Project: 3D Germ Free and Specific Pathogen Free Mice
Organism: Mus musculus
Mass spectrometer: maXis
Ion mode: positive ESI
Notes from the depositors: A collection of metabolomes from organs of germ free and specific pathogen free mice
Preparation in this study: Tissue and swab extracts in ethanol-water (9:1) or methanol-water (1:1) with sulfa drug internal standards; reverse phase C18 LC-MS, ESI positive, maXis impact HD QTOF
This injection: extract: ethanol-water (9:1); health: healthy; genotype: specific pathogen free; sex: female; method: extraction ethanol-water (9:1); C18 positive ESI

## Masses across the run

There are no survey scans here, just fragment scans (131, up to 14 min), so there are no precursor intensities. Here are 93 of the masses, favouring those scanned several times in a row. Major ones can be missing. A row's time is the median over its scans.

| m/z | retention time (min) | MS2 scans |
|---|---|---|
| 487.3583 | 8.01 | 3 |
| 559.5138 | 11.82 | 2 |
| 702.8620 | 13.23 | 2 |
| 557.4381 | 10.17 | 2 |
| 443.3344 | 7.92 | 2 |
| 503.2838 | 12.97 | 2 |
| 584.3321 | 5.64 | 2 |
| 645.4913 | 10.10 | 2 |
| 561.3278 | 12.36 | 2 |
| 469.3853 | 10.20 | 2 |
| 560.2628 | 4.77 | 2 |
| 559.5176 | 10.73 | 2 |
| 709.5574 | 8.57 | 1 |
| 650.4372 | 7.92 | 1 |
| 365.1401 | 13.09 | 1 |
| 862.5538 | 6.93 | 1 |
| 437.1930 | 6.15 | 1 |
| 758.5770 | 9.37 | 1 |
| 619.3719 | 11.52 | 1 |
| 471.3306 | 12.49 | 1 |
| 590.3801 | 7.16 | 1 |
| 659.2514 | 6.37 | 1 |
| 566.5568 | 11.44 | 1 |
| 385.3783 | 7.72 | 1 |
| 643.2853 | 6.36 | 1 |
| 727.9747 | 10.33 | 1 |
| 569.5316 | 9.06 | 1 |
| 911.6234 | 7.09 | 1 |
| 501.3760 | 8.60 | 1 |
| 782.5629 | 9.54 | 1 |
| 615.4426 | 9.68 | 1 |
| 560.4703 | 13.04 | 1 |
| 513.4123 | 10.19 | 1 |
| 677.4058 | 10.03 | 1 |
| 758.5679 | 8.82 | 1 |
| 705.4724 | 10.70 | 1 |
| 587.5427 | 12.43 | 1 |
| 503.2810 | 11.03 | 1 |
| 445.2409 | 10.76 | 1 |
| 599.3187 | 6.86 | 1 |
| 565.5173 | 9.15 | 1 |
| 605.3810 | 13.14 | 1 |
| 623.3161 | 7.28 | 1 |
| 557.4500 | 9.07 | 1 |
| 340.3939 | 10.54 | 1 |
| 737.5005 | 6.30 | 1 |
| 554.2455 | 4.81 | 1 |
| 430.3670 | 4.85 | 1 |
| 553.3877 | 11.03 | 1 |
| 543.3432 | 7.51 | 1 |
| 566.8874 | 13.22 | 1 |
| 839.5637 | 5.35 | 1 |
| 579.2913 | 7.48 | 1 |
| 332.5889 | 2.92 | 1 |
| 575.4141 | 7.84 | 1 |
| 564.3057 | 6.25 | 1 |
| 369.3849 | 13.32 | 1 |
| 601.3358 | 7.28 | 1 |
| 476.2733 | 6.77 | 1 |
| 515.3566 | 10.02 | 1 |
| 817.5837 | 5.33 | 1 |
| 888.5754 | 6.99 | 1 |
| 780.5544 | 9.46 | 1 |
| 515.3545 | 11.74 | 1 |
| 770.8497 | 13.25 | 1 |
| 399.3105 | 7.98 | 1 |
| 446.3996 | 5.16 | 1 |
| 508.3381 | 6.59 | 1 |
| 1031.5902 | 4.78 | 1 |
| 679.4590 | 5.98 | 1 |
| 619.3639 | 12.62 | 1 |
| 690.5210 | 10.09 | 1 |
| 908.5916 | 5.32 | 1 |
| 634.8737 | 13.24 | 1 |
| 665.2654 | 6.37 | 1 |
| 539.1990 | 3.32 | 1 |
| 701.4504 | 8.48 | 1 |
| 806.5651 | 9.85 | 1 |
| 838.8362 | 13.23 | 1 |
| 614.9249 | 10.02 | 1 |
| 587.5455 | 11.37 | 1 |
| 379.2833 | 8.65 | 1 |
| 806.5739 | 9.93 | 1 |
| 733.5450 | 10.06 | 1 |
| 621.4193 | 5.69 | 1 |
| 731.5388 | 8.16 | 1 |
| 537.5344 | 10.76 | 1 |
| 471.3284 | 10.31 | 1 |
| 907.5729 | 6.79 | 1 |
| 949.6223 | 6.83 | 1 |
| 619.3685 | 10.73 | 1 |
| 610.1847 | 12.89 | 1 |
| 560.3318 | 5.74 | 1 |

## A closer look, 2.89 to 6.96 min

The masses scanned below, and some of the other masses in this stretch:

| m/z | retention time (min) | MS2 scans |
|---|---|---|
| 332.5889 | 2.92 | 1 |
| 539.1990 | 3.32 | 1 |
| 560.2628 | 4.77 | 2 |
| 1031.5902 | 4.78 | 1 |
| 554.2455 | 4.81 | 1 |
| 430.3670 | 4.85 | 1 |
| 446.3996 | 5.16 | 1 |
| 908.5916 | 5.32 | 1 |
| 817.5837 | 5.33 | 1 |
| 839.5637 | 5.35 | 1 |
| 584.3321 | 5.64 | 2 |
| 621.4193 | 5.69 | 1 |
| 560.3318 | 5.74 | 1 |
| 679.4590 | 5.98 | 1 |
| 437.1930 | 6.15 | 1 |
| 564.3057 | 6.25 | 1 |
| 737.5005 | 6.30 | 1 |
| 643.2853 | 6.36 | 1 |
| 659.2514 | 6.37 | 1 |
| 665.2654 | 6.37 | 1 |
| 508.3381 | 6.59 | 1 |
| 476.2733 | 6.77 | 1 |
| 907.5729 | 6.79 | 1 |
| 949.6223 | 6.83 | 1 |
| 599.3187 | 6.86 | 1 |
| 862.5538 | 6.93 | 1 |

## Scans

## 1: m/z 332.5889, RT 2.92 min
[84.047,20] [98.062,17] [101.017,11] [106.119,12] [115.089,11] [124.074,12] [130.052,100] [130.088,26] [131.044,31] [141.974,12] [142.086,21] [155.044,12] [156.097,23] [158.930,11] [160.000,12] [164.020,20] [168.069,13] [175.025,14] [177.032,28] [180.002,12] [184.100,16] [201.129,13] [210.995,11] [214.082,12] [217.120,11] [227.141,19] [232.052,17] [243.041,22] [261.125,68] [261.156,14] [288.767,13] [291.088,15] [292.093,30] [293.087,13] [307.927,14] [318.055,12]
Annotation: Unknown.

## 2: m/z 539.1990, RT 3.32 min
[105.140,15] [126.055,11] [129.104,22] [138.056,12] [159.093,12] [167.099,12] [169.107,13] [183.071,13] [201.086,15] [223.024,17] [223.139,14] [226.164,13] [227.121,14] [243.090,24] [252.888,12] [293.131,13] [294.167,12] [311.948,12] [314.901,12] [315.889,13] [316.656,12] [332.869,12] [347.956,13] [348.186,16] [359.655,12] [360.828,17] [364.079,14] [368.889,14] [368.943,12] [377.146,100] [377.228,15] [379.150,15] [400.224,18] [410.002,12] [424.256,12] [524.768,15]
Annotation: Precursor loses C6H10O5 to 377.146. Fragments with one fitting formula: 138.056 C7H8NO2+.

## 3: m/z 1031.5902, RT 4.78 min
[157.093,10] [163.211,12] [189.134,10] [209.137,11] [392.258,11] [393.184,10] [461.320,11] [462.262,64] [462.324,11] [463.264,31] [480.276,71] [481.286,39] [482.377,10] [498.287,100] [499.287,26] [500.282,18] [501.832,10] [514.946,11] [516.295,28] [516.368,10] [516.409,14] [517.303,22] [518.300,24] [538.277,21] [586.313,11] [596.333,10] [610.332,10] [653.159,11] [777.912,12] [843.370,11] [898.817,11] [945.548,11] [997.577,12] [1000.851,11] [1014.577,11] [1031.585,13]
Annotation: The ion is C52H91N2O14S2+. Confidence 1.00. Class: Steroids and steroid derivatives.
Annotated peaks: 209.137 C13H21S+; 392.258 C26H34NO2+; 462.262 C29H36NO4+; 482.377 C35H48N+; 516.409 C29H58NO4S+; 518.300 C22H48NO10S+; 1031.585 C52H91N2O14S2+ (precursor)

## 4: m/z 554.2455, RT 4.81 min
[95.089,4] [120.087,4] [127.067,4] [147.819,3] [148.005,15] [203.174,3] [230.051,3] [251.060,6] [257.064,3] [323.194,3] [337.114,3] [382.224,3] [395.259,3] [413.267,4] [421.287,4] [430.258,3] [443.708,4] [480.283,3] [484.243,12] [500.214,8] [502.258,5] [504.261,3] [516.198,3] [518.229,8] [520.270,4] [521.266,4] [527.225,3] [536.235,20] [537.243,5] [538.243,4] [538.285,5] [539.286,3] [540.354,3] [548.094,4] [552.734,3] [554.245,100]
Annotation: Precursor loses H2O to 536.235, 3 H2O to 500.214.

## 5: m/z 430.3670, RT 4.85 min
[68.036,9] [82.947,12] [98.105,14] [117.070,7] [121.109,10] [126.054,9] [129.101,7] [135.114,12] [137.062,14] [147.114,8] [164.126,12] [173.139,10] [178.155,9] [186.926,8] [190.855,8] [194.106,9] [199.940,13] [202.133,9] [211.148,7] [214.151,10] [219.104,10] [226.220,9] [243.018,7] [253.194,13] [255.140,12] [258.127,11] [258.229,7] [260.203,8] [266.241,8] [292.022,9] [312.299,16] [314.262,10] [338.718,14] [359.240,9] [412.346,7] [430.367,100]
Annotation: Tentative composition C28H48NO2+. A better scan would help confirm this. Some main peaks are unassigned, so the spectrum may be mixed.

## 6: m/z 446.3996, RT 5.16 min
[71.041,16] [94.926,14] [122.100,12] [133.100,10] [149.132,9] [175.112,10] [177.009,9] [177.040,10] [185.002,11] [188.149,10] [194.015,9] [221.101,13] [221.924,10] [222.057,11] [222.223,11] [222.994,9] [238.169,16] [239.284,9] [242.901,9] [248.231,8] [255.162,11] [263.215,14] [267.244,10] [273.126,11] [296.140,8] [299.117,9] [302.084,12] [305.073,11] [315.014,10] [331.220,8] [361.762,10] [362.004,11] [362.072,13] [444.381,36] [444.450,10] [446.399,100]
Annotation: Tentative composition C29H52NO2+. Some main peaks are unassigned, so the spectrum may be mixed.

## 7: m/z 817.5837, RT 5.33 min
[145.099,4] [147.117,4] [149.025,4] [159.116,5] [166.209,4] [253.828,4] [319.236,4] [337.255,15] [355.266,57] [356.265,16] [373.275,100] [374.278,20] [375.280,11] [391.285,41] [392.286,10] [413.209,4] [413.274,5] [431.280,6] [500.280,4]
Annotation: The ion is C48H81O10+. Confidence 0.97.
Annotated peaks: 147.117 C11H15+; 159.116 C12H15+; 373.275 C24H37O3+; 391.285 C24H39O4+; 413.209 C28H29O3+; 413.274 C19H41O9+; 431.280 C26H39O5+

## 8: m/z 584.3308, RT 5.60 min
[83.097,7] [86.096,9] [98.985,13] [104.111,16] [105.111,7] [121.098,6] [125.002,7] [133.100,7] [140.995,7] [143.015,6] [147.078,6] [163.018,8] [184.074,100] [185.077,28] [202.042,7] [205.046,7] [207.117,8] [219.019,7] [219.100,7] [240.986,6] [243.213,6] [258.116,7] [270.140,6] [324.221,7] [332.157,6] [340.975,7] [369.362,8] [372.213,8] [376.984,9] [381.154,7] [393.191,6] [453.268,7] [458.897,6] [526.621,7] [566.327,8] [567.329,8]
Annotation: Tentative composition C30H51NO8P+. A better scan would help confirm this. Confidence 0.87.
Annotated peaks: 86.096 C5H12N+; 140.995 C2H6O5P+; 184.074 C5H15NO4P+; 207.117 C16H15+; 372.213 C15H35NO7P+; 566.327 C30H49NO7P+ (H2O lost)

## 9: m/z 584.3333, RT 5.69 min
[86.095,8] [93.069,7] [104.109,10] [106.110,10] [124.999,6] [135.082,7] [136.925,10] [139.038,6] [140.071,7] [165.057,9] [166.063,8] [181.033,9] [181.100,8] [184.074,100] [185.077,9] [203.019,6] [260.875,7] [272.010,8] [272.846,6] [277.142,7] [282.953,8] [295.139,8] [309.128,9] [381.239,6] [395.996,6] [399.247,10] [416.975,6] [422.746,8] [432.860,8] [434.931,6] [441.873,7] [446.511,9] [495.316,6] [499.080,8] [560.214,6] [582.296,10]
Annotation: The ion is C30H51NO8P+. Confidence 0.91. Class: Glycerophospholipids.
Annotated peaks: 86.095 C5H12N+; 124.999 C2H6O4P+; 139.038 C7H7O3+; 140.071 C7H10NO2+; 166.063 C5H13NO3P+; 181.100 C7H18O3P+; 184.074 C5H15NO4P+; 272.010 C13H7NO4P+; 309.128 C23H17O+; 381.239 C18H38O6P+

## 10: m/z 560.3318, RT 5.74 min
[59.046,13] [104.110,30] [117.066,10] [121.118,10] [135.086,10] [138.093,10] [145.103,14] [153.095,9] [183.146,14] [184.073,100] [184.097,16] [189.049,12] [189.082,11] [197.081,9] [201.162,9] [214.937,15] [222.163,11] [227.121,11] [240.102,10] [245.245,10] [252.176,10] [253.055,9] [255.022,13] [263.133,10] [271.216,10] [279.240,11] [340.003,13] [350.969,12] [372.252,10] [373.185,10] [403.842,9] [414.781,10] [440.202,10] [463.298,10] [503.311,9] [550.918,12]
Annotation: Tentative composition C28H51NO8P+. Confidence 0.52. Class: Glycerophospholipids.
Annotated peaks: 184.073 C5H15NO4P+; 184.097 C9H14NO3+; 197.081 C10H13O4+; 240.102 C15H14NO2+; 255.022 C14H8O3P+; 372.252 C16H39NO6P+; 463.298 C27H44O4P+; 503.311 C26H48O7P+ (C2H3NO lost)

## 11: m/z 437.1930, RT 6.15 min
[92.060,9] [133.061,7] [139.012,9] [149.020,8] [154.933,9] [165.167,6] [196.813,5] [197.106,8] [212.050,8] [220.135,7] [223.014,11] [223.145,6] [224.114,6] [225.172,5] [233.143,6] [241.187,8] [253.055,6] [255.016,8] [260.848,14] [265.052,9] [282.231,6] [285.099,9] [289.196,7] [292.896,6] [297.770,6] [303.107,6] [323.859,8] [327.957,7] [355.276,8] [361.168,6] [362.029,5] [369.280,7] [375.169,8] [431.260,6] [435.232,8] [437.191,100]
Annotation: Tentative composition C24H30NaO6+. A better scan would help confirm this.

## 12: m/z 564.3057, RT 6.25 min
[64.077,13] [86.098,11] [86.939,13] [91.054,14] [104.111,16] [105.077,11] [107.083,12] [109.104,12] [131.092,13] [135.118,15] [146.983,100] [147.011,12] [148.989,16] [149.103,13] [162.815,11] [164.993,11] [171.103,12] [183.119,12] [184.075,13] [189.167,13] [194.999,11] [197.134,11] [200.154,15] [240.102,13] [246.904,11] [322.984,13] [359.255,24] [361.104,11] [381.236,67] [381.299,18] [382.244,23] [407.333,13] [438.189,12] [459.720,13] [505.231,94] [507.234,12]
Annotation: Tentative composition C28H48NNaO7P+. Confidence 0.80. Class: Glycerophospholipids.
Annotated peaks: 91.054 C7H7+; 184.075 C12H10NO+; 240.102 C15H14NO2+; 359.255 C21H36NaO3+; 505.231 C25H39NaO7P+ (C3H9N lost)

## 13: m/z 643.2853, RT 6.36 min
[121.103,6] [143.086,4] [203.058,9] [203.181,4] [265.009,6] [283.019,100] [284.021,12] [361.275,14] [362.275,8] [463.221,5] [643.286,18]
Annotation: Probably LPI 20:4, C29H49O12P, as [M+Na]+. Confidence 0.87.
Annotated peaks: 143.086 C11H11+; 265.009 C6H11NaO8P+; 283.019 C6H13NaO9P+; 361.275 C23H37O3+; 463.221 C23H37NaO6P+; 643.286 C29H49NaO12P+ (precursor)

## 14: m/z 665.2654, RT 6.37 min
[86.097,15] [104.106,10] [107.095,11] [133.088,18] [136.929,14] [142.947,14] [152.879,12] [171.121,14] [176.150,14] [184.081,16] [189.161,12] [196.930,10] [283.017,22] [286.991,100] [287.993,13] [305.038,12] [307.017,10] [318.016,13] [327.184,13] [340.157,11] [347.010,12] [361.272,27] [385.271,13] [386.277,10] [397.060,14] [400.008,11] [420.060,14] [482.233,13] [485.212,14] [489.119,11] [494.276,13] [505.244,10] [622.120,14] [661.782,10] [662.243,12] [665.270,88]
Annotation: Appears at about the same time as scan 13, and together they fit one molecule, C29H49O12P, as [M+Na]+ there and [M+2Na-H]+ here. Without that clue: Fragments with one fitting formula: 104.106 C5H14NO+, 86.097 C5H12N+.

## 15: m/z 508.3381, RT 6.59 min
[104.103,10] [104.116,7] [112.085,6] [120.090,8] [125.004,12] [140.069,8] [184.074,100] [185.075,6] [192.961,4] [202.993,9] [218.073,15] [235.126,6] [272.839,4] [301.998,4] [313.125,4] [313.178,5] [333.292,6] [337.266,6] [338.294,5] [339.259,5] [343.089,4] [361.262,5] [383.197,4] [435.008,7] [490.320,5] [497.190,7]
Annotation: Probably LPC 17:1, C25H50NO7P, as [M+H]+. Confidence 0.74.
Annotated peaks: 184.074 C5H15NO4P+; 313.178 C13H30O6P+

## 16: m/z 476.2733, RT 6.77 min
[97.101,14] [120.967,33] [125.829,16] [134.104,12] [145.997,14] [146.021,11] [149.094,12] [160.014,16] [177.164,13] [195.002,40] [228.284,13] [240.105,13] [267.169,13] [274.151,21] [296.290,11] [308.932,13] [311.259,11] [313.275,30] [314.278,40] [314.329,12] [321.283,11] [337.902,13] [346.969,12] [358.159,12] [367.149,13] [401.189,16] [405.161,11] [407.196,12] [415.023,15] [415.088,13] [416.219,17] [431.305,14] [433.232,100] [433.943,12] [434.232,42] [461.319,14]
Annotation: A weak lead: LPE 16:0, C21H44NO7P, [M+Na]+.

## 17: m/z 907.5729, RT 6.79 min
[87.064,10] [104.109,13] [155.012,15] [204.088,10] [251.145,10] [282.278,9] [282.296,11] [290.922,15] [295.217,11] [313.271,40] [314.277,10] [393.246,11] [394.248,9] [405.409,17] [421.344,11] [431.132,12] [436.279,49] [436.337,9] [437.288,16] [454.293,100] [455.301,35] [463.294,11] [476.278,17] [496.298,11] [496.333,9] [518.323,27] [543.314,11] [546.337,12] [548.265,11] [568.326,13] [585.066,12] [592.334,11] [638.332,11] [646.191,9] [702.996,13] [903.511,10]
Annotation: Appears at about the same time as scan 16, and the two masses fit one molecule, C21H44NO7P, as [M+Na]+ there and [2M+H]+ here. The ion is then C42H89N2O14P2+.
Annotated peaks: 204.088 C8H14NO5+; 282.278 C18H36NO+; 295.217 C20H27N2+; 405.409 C28H53O+; 546.337 C24H53NO10P+; 568.326 C26H51NO10P+

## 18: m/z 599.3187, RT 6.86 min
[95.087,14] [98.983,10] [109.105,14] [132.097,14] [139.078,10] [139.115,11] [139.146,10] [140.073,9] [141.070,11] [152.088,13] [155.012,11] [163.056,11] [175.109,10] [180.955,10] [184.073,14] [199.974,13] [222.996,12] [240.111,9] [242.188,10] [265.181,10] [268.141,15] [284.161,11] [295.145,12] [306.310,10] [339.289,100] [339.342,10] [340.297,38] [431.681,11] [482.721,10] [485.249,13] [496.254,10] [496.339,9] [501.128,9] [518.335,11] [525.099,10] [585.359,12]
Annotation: A weak lead: LPI 18:1, C27H51O12P, [M+H]+.

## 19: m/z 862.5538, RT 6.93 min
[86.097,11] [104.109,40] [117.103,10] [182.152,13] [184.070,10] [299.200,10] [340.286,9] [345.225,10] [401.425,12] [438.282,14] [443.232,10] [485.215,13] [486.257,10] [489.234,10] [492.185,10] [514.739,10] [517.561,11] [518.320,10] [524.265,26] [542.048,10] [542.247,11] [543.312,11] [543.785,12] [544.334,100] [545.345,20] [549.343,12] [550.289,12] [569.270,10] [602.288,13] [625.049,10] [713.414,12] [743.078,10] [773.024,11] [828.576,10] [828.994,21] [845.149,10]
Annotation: Tentative composition C46H82NNaO10P+. This ion alone may not settle the call. Confidence 0.70.
Annotated peaks: 86.097 C5H12N+; 182.152 C9H21NNaO+; 340.286 C20H38NO3+; 345.225 C16H34NaO6+; 486.257 C22H42NNaO7P+; 518.320 C24H50NNaO7P+; 524.265 C23H43NO10P+; 542.247 C24H42NNaO9P+; 550.289 C27H46NNaO7P+; 569.270 C26H45NNaO9P+•

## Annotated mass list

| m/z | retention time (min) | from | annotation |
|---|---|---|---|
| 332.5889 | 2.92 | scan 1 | unknown |
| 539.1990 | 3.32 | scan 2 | unknown |
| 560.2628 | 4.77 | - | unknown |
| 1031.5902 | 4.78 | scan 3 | C52H91N2O14S2+ |
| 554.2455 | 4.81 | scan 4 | unknown |
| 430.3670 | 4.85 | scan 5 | tentatively C28H48NO2+ (the spectrum may be mixed) |
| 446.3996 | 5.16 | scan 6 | tentatively C29H52NO2+ (the spectrum may be mixed) |
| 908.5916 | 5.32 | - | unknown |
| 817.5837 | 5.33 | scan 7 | C48H81O10+ |
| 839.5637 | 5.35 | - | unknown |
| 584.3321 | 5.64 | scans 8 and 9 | tentatively C30H51NO8P+ |
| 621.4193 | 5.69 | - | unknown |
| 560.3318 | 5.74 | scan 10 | tentatively C28H51NO8P+ |
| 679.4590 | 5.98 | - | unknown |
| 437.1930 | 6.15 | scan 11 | tentatively C24H30NaO6+ |
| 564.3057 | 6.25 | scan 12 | tentatively C28H48NNaO7P+ |
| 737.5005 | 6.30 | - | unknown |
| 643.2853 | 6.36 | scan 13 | likely LPI 20:4, C29H49O12P [M+Na]+ |
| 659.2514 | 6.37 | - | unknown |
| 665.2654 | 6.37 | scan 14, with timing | probably [M+2Na-H]+ of the molecule that gives 643.2853 (likely LPI 20:4) |
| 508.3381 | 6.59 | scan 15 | likely LPC 17:1, C25H50NO7P [M+H]+ |
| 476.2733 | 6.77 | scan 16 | tentatively LPE 16:0, C21H44NO7P [M+Na]+ |
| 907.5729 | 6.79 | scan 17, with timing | probably [2M+H]+ of the molecule that gives 476.2733 (tentatively LPE 16:0) |
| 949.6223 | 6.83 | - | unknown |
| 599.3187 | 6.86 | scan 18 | tentatively LPI 18:1, C27H51O12P [M+H]+ |
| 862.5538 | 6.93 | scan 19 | tentatively C46H82NNaO10P+ |

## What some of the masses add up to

- At 6.36 min, 2 masses probably come from one molecule, likely LPI 20:4 (C29H49O12P): 643.2853 [M+Na]+ and 665.2654 [M+2Na-H]+.
- At 6.77 min, 2 masses probably come from one molecule, tentatively LPE 16:0 (C21H44NO7P): 476.2733 [M+Na]+ and 907.5729 [2M+H]+.